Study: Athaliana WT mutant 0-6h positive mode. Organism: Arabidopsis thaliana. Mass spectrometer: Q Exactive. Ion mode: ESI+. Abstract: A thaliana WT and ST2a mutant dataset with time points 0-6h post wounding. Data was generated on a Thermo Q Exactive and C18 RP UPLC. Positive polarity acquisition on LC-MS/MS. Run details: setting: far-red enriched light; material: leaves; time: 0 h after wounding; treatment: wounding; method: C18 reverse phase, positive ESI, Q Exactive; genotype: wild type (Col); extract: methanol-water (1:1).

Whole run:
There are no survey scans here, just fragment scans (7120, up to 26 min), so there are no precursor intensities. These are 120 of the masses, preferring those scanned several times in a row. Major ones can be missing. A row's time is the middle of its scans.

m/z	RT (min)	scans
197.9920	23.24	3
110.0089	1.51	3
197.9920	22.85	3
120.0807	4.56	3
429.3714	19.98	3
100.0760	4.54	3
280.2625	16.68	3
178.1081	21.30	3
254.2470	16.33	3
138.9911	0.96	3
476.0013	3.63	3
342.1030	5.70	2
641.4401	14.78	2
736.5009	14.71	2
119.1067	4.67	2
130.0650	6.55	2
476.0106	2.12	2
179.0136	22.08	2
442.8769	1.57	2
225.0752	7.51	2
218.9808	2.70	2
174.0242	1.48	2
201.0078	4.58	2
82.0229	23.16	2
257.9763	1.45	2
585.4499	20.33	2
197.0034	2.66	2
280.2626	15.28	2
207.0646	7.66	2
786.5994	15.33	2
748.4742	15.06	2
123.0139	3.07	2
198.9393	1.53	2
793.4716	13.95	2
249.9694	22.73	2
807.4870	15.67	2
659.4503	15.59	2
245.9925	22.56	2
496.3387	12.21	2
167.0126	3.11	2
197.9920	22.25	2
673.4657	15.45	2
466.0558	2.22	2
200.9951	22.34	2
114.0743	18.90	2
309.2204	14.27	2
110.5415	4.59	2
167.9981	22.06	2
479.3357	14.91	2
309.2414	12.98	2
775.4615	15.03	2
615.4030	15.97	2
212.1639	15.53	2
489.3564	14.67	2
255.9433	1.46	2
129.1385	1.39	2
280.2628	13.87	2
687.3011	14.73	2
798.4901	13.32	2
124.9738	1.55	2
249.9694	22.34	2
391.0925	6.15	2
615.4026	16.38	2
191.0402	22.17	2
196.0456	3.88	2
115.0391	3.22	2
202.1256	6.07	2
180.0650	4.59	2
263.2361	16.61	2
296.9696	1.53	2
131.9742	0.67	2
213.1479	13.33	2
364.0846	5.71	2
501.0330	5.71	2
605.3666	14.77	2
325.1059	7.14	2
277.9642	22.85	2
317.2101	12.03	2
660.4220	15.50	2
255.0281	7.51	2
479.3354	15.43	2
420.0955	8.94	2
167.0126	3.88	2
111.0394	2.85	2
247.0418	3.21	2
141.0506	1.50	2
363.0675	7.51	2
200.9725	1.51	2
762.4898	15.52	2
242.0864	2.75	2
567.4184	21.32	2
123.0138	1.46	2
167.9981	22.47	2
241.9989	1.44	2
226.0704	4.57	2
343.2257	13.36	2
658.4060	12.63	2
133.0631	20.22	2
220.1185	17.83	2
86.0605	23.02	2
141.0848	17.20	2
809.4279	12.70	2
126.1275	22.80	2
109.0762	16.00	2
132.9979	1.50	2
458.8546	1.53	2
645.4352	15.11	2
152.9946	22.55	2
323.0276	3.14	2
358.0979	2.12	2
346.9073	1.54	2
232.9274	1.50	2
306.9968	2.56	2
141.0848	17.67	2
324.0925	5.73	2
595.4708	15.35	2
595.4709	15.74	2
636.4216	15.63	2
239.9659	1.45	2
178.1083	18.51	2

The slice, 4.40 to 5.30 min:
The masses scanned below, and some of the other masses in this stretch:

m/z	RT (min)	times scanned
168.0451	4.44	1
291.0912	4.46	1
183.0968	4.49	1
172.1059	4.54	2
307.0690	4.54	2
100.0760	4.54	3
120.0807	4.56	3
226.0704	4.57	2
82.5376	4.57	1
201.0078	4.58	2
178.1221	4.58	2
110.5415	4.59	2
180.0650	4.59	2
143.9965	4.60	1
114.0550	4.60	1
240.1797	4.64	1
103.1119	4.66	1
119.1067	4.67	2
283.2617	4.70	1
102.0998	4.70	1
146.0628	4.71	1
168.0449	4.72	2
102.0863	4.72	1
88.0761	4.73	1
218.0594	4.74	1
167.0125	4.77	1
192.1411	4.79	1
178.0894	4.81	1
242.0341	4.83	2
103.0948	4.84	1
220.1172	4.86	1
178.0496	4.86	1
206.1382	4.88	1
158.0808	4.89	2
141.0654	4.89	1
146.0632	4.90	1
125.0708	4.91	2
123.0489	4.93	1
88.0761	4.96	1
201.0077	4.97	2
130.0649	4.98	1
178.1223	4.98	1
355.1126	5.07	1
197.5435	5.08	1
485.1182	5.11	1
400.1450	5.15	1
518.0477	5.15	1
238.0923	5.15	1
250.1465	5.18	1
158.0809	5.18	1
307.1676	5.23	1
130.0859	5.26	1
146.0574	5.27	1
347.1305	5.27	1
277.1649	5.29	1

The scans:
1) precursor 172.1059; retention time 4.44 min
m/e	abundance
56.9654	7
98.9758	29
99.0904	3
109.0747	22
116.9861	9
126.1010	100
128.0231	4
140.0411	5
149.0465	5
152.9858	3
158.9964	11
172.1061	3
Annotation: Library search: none. No confident formula. Neutral losses: CH2O2 to 126.1010.

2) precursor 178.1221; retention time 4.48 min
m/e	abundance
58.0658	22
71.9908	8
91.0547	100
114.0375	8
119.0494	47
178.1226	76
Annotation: Ion formula C11H16NO+; adduct and structure open. Estimated probability 1.00.
Peak assignments:
  178.1226 = precursor
  119.0494 = C8H7O+ loss of C3H9N
  91.0547 = C7H7+ loss of C4H9NO
  58.0658 = C3H8N+
Structure candidates for C11H16NO [M]+, most likely first:
  0.09 trimethyl-(2-oxo-1-phenylethyl)azanium, C[N+](C)(C)C(C=O)c1ccccc1
  0.09 (4-formylphenyl)methyl-trimethylazanium, C[N+](C)(C)Cc1ccc(C=O)cc1
  0.07 trimethyl(phenacyl)azanium, C[N+](C)(C)CC(=O)c1ccccc1
  0.75 other

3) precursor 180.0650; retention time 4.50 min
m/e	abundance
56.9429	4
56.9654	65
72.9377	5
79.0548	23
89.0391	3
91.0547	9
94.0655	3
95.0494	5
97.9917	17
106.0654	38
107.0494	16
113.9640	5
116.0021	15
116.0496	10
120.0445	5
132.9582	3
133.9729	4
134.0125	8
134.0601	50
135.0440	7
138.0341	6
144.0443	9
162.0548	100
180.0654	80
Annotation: Ion formula C9H10NO3+; adduct and structure open. May be an in-source fragment. Estimated probability 0.99.
Peak assignments:
  180.0654 = precursor
  162.0548 = C9H8NO2+ loss of H2O
  144.0443 = C9H6NO+ loss of 2 H2O
  135.0440 = C8H7O2+ loss of CH3NO
  134.0601 = C8H8NO+ loss of CH2O2
  120.0445 = C7H6NO+ loss of C2H4O2
  116.0496 = C8H6N+ loss of CH2O2 + H2O
  107.0494 = C7H7O+ loss of C2H3NO2
  106.0654 = C7H8N+ loss of C2H2O3
  95.0494 = C6H7O+ loss of C3H3NO2
  91.0547 = C7H7+ loss of C2H3NO3
  79.0548 = C6H7+

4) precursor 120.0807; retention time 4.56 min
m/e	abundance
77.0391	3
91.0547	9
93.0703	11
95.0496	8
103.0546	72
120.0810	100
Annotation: Ion formula C8H10N+; adduct and structure open. Estimated probability 1.00.
Peak assignments:
  120.0810 = precursor
  103.0546 = C8H7+ loss of NH3
  93.0703 = C7H9+ loss of HCN
  91.0547 = C7H7+ loss of CH3N
  77.0391 = C6H5+ loss of C2H5N

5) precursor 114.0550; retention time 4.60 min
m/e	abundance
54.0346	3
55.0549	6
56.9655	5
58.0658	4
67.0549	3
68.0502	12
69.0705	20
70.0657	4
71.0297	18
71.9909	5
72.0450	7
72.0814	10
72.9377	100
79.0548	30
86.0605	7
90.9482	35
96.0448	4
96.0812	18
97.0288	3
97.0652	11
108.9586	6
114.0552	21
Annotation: Best ion formula, uncertain: C5H8NO2+.

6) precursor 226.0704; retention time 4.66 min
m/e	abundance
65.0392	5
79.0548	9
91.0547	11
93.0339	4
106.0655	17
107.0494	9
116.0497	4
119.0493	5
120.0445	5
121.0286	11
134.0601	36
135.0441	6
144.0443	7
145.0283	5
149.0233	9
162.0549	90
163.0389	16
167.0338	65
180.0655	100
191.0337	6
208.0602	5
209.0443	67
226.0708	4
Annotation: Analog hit: dopa | NC(Cc1ccc(O)c(O)c1)C(=O)O | [M+H]+ | delta +27.9949 | +CO. Ion C10H12NO5+, neutral C10H11NO5. The scaffold is a hypothesis.
Peak assignments:
  226.0708 = precursor
  209.0443 = C10H9O5+ loss of NH3
  191.0337 = C10H7O4+ loss of H2O + NH3
  180.0655 = C9H10NO3+ loss of CH2O2
  167.0338 = C8H7O4+ loss of C2H5NO
  163.0389 = C9H7O3+ loss of CH5NO2
  162.0549 = C9H8NO2+ loss of CH2O2 + H2O
  145.0283 = C9H5O2+
  135.0441 = C8H7O2+ loss of C2H5NO3
  134.0601 = C8H8NO+ loss of C2H4O4
  121.0286 = C7H5O2+
  119.0493 = C8H7O+
  107.0494 = C7H7O+
  106.0655 = C7H8N+
  93.0339 = C6H5O+
  91.0547 = C7H7+
  79.0548 = C6H7+
  65.0392 = C5H5+

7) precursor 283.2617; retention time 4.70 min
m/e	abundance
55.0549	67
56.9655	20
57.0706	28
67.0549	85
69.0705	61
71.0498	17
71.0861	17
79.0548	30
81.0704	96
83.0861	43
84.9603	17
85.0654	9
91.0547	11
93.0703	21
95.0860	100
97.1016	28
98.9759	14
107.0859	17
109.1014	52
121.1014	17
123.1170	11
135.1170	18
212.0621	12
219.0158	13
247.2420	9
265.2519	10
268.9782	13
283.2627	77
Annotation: Likely formula C18H34O2 ([M+H]+, ion C18H35O2+). Estimated probability 0.78.
Peak assignments:
  283.2627 = precursor
  247.2420 = C18H31+ loss of 2 H2O
  135.1170 = C10H15+
  123.1170 = C9H15+
  121.1014 = C9H13+
  109.1014 = C8H13+
  107.0859 = C8H11+
  97.1016 = C7H13+
  95.0860 = C7H11+
  93.0703 = C7H9+
  91.0547 = C7H7+
  85.0654 = C5H9O+
  83.0861 = C6H11+
  81.0704 = C6H9+
  79.0548 = C6H7+
  71.0861 = C5H11+
  71.0498 = C4H7O+
  69.0705 = C5H9+
  67.0549 = C5H7+
  57.0706 = C4H9+
  55.0549 = C4H7+

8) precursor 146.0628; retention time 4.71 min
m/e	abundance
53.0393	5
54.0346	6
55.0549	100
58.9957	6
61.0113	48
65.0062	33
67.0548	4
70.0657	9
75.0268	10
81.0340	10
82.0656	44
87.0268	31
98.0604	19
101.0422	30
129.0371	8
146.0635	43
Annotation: Ion formula C6H12NOS+; adduct and structure open. Estimated probability 0.91.
Peak assignments:
  146.0635 = precursor
  129.0371 = C6H9OS+ loss of NH3
  101.0422 = C5H9S+ loss of CH3NO
  98.0604 = C5H8NO+ loss of CH4S
  87.0268 = C4H7S+ loss of C2H5NO
  82.0656 = C5H8N+ loss of CH4OS
  81.0340 = C5H5O+
  75.0268 = C3H7S+ loss of C3H5NO
  70.0657 = C4H8N+ loss of C2H4OS
  67.0548 = C5H7+ loss of CH5NOS
  65.0062 = CH5OS+ loss of C5H7N
  61.0113 = C2H5S+ loss of C4H7NO
  58.9957 = C2H3S+ loss of C4H9NO
  55.0549 = C4H7+ loss of C2H5NOS
  54.0346 = C3H4N+ loss of C3H8OS
  53.0393 = C4H5+ loss of C2H7NOS

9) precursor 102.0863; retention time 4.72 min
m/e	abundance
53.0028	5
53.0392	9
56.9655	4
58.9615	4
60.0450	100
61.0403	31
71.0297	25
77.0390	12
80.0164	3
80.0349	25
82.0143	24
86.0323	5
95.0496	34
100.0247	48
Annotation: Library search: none. No confident formula.

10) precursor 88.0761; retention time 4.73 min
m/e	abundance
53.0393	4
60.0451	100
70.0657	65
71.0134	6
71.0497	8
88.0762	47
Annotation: Likely formula C4H9NO ([M+H]+, ion C4H10NO+). Estimated probability 0.91.
Peak assignments:
  88.0762 = precursor
  71.0497 = C4H7O+ loss of NH3
  70.0657 = C4H8N+ loss of H2O
  60.0451 = C2H6NO+ loss of C2H4
  53.0393 = C4H5+ loss of H2O + NH3
Structure candidates for C4H9NO [M+H]+, most likely first:
  0.41 N-ethylacetamide, CCNC(C)=O
  0.06 3-methylazetidin-2-ol, CC1CNC1O
  0.06 1-methylazetidin-2-ol, CN1CCC1O
  0.04 2-methylazetidin-2-ol, CC1(O)CCN1
  0.43 other

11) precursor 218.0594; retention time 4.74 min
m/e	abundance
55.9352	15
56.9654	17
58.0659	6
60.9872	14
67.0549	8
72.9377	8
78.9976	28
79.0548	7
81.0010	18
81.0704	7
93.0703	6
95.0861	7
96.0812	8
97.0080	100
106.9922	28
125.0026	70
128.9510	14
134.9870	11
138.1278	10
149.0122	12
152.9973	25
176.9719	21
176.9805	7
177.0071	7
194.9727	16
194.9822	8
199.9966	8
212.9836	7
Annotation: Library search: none. No confident formula. By mass alone: 96.0812 C6H10N+, 95.0861 C7H11+, 93.0703 C7H9+, 81.0704 C6H9+, 79.0548 C6H7+, 67.0549 C5H7+, 58.0659 C3H8N+.

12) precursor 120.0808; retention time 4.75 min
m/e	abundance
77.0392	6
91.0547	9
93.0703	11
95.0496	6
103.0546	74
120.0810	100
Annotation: Ion formula C8H10N+; adduct and structure open. Estimated probability 1.00.
Peak assignments:
  120.0810 = precursor
  103.0546 = C8H7+ loss of NH3
  93.0703 = C7H9+ loss of HCN
  91.0547 = C7H7+ loss of CH3N
  77.0392 = C6H5+ loss of C2H5N

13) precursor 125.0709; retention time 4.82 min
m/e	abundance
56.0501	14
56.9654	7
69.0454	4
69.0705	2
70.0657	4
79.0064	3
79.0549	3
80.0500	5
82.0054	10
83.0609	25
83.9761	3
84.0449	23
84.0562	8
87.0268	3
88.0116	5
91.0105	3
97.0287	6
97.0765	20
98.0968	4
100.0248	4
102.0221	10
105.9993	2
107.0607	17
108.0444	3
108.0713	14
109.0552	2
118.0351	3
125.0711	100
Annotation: Ion formula C6H9N2O+; adduct and structure open. Estimated probability 0.94.
Peak assignments:
  125.0711 = precursor
  108.0444 = C6H6NO+ loss of NH3
  107.0607 = C6H7N2+ loss of H2O
  97.0765 = C5H9N2+ loss of CO
  84.0449 = C4H6NO+ loss of C2H3N
  83.0609 = C4H7N2+ loss of C2H2O
  80.0500 = C5H6N+ loss of CH3NO
  79.0064 = C4HNO+•
  70.0657 = C4H8N+ loss of C2HNO
  69.0705 = C5H9+ loss of CN2O
  69.0454 = C3H5N2+ loss of C3H4O
  56.0501 = C3H6N+ loss of C3H3NO

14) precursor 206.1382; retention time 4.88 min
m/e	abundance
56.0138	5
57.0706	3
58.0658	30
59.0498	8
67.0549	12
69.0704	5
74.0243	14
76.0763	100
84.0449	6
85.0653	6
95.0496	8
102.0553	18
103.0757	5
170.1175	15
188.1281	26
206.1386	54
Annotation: Likely formula C9H19NO4 ([M+H]+, ion C9H20NO4+). Estimated probability 1.00. Class: Fatty Acyls.
Peak assignments:
  206.1386 = precursor
  188.1281 = C9H18NO3+ loss of H2O
  170.1175 = C9H16NO2+ loss of 2 H2O
  103.0757 = C5H11O2+
  102.0553 = C4H8NO2+
  95.0496 = C6H7O+
  85.0653 = C5H9O+
  84.0449 = C4H6NO+
  76.0763 = C3H10NO+
  74.0243 = C2H4NO2+
  69.0704 = C5H9+
  67.0549 = C5H7+
  59.0498 = C3H7O+
  58.0658 = C3H8N+
  56.0138 = C2H2NO+

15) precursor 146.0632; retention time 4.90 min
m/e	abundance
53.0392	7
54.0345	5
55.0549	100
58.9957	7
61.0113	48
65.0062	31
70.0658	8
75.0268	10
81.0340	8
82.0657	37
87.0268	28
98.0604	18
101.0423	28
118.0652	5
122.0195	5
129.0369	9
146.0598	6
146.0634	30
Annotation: Ion formula C6H12NOS+; adduct and structure open. Estimated probability 1.00. Class: Sulfoxides.
Peak assignments:
  146.0634 = precursor
  129.0369 = C6H9OS+ loss of NH3
  101.0423 = C5H9S+ loss of CH3NO
  98.0604 = C5H8NO+ loss of CH4S
  87.0268 = C4H7S+ loss of C2H5NO
  82.0657 = C5H8N+ loss of CH4OS
  81.0340 = C5H5O+
  75.0268 = C3H7S+ loss of C3H5NO
  70.0658 = C4H8N+ loss of C2H4OS
  65.0062 = CH5OS+ loss of C5H7N
  61.0113 = C2H5S+ loss of C4H7NO
  58.9957 = C2H3S+ loss of C4H9NO
  55.0549 = C4H7+ loss of C2H5NOS
  54.0345 = C3H4N+ loss of C3H8OS
  53.0392 = C4H5+ loss of C2H7NOS

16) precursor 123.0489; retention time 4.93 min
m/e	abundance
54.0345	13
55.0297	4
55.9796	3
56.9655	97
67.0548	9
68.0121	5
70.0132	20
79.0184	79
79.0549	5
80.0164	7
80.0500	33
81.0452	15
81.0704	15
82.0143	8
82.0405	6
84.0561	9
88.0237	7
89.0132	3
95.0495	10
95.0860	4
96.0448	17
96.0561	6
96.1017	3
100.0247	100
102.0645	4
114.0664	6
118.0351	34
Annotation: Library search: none. No confident formula.

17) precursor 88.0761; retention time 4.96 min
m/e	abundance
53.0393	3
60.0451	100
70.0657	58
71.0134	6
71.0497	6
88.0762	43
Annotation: Likely formula C4H9NO ([M+H]+, ion C4H10NO+). Estimated probability 0.91.
Peak assignments:
  88.0762 = precursor
  71.0497 = C4H7O+ loss of NH3
  70.0657 = C4H8N+ loss of H2O
  60.0451 = C2H6NO+ loss of C2H4
Structure candidates for C4H9NO [M+H]+, most likely first:
  0.41 N-ethylacetamide, CCNC(C)=O
  0.06 3-methylazetidin-2-ol, CC1CNC1O
  0.06 1-methylazetidin-2-ol, CN1CCC1O
  0.04 2-methylazetidin-2-ol, CC1(O)CCN1
  0.43 other

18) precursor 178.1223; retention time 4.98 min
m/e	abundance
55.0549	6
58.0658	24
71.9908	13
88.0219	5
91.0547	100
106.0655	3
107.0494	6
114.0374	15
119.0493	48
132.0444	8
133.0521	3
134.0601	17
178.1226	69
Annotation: Ion formula C11H16NO+; adduct and structure open. Estimated probability 1.00.
Peak assignments:
  178.1226 = precursor
  134.0601 = C8H8NO+ loss of C3H8
  119.0493 = C8H7O+ loss of C3H9N
  107.0494 = C7H7O+ loss of C4H9N
  91.0547 = C7H7+ loss of C4H9NO
  58.0658 = C3H8N+
  55.0549 = C4H7+
Structure candidates for C11H16NO [M]+, most likely first:
  0.09 trimethyl-(2-oxo-1-phenylethyl)azanium, C[N+](C)(C)C(C=O)c1ccccc1
  0.09 (4-formylphenyl)methyl-trimethylazanium, C[N+](C)(C)Cc1ccc(C=O)cc1
  0.07 trimethyl(phenacyl)azanium, C[N+](C)(C)CC(=O)c1ccccc1
  0.75 other

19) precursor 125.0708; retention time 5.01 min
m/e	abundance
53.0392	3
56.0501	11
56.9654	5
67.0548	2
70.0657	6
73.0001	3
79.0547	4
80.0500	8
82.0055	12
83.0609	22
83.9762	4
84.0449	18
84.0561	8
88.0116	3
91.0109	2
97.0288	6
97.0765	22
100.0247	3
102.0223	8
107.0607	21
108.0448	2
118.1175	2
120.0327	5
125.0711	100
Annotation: Ion formula C6H9N2O+; adduct and structure open. Estimated probability 0.94.
Peak assignments:
  125.0711 = precursor
  108.0448 = C6H6NO+ loss of NH3
  107.0607 = C6H7N2+ loss of H2O
  97.0765 = C5H9N2+ loss of CO
  84.0449 = C4H6NO+ loss of C2H3N
  83.0609 = C4H7N2+ loss of C2H2O
  80.0500 = C5H6N+ loss of CH3NO
  70.0657 = C4H8N+ loss of C2HNO
  67.0548 = C5H7+ loss of CH2N2O
  56.0501 = C3H6N+ loss of C3H3NO
  53.0392 = C4H5+ loss of C2H4N2O

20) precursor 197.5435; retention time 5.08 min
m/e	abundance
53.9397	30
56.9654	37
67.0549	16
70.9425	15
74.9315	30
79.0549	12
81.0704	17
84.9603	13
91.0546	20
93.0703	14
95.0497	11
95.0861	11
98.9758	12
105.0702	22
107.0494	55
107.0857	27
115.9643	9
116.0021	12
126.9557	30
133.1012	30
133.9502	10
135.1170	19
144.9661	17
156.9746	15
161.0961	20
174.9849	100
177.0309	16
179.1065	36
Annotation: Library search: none. No confident formula.

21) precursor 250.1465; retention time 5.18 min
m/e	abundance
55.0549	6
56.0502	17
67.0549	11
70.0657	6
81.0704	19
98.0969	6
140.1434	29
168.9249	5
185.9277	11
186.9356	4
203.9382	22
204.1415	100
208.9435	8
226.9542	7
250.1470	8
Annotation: Likely formula C11H23NO3S ([M+H]+, ion C11H24NO3S+). Estimated probability 0.81.
Peak assignments:
  250.1470 = precursor
  204.1415 = C10H22NOS+ loss of CH2O2
  140.1434 = C9H18N+
  98.0969 = C6H12N+
  81.0704 = C6H9+
  70.0657 = C4H8N+
  67.0549 = C5H7+
  56.0502 = C3H6N+
  55.0549 = C4H7+
Structure candidates for C11H23NO3S [M+H]+, most likely first:
  0.54 (9-amino-9-carboxynonyl)-methyl-oxidosulfanium, C[S+]([O-])CCCCCCCCC(N)C(=O)O
  0.46 other

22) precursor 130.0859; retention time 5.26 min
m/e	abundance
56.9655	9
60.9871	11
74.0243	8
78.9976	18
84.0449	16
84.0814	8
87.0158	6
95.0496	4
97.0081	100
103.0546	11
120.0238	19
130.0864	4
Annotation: Best ion formula, uncertain: C6H12NO2+. Some main peaks are unassigned, so the spectrum may be mixed.

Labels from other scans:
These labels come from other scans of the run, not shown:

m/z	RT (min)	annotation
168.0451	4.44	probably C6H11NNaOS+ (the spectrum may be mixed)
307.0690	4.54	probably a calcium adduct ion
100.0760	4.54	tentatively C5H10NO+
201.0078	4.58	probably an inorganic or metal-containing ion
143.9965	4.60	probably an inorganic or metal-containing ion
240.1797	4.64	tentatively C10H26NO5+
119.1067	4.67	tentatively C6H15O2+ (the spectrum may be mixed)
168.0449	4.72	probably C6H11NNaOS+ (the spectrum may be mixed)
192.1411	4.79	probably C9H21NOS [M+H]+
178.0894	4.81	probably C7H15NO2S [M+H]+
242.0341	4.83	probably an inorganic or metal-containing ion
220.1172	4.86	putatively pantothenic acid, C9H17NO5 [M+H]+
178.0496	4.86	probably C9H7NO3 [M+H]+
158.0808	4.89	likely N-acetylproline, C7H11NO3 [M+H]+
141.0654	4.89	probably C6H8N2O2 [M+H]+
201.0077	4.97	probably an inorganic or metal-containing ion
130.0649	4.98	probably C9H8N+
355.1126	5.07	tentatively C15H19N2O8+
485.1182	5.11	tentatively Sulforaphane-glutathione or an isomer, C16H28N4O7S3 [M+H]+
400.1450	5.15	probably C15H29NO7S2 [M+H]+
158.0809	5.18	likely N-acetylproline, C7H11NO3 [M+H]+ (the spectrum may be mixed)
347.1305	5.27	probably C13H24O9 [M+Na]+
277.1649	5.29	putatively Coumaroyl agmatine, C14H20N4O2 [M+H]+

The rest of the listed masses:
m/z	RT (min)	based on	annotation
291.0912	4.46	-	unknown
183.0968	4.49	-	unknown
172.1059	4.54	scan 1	unknown
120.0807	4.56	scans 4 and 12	C8H10N+
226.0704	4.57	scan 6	probably C10H11NO5 [M+H]+
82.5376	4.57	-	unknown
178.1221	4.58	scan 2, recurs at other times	C11H16NO+ (perhaps background, or a peak's tail)
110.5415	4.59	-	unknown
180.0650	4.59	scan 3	C9H10NO3+
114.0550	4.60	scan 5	tentatively C5H8NO2+
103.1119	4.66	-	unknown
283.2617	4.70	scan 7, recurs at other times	probably C18H34O2 [M+H]+ (perhaps background, or a peak's tail)
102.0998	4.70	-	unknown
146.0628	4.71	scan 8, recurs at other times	C6H12NOS+ (perhaps background, or a peak's tail)
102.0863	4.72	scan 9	unknown
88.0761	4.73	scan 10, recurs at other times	probably C4H9NO [M+H]+ (perhaps background, or a peak's tail)
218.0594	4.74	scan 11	unknown
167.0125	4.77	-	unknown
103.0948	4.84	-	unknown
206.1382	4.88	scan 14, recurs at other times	probably C9H19NO4 [M+H]+ (perhaps background, or a peak's tail)
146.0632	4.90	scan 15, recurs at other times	C6H12NOS+ (perhaps background, or a peak's tail)
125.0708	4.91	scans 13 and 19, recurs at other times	C6H9N2O+ (perhaps background, or a peak's tail)
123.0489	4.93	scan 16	unknown
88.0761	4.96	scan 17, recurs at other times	probably C4H9NO [M+H]+ (perhaps background, or a peak's tail)
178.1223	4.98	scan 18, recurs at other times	C11H16NO+ (perhaps background, or a peak's tail)
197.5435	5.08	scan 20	unknown
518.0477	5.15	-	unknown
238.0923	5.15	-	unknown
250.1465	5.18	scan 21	probably C11H23NO3S [M+H]+
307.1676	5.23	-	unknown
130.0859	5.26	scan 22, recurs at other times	tentatively C6H12NO2+ (the spectrum may be mixed) (perhaps background, or a peak's tail)
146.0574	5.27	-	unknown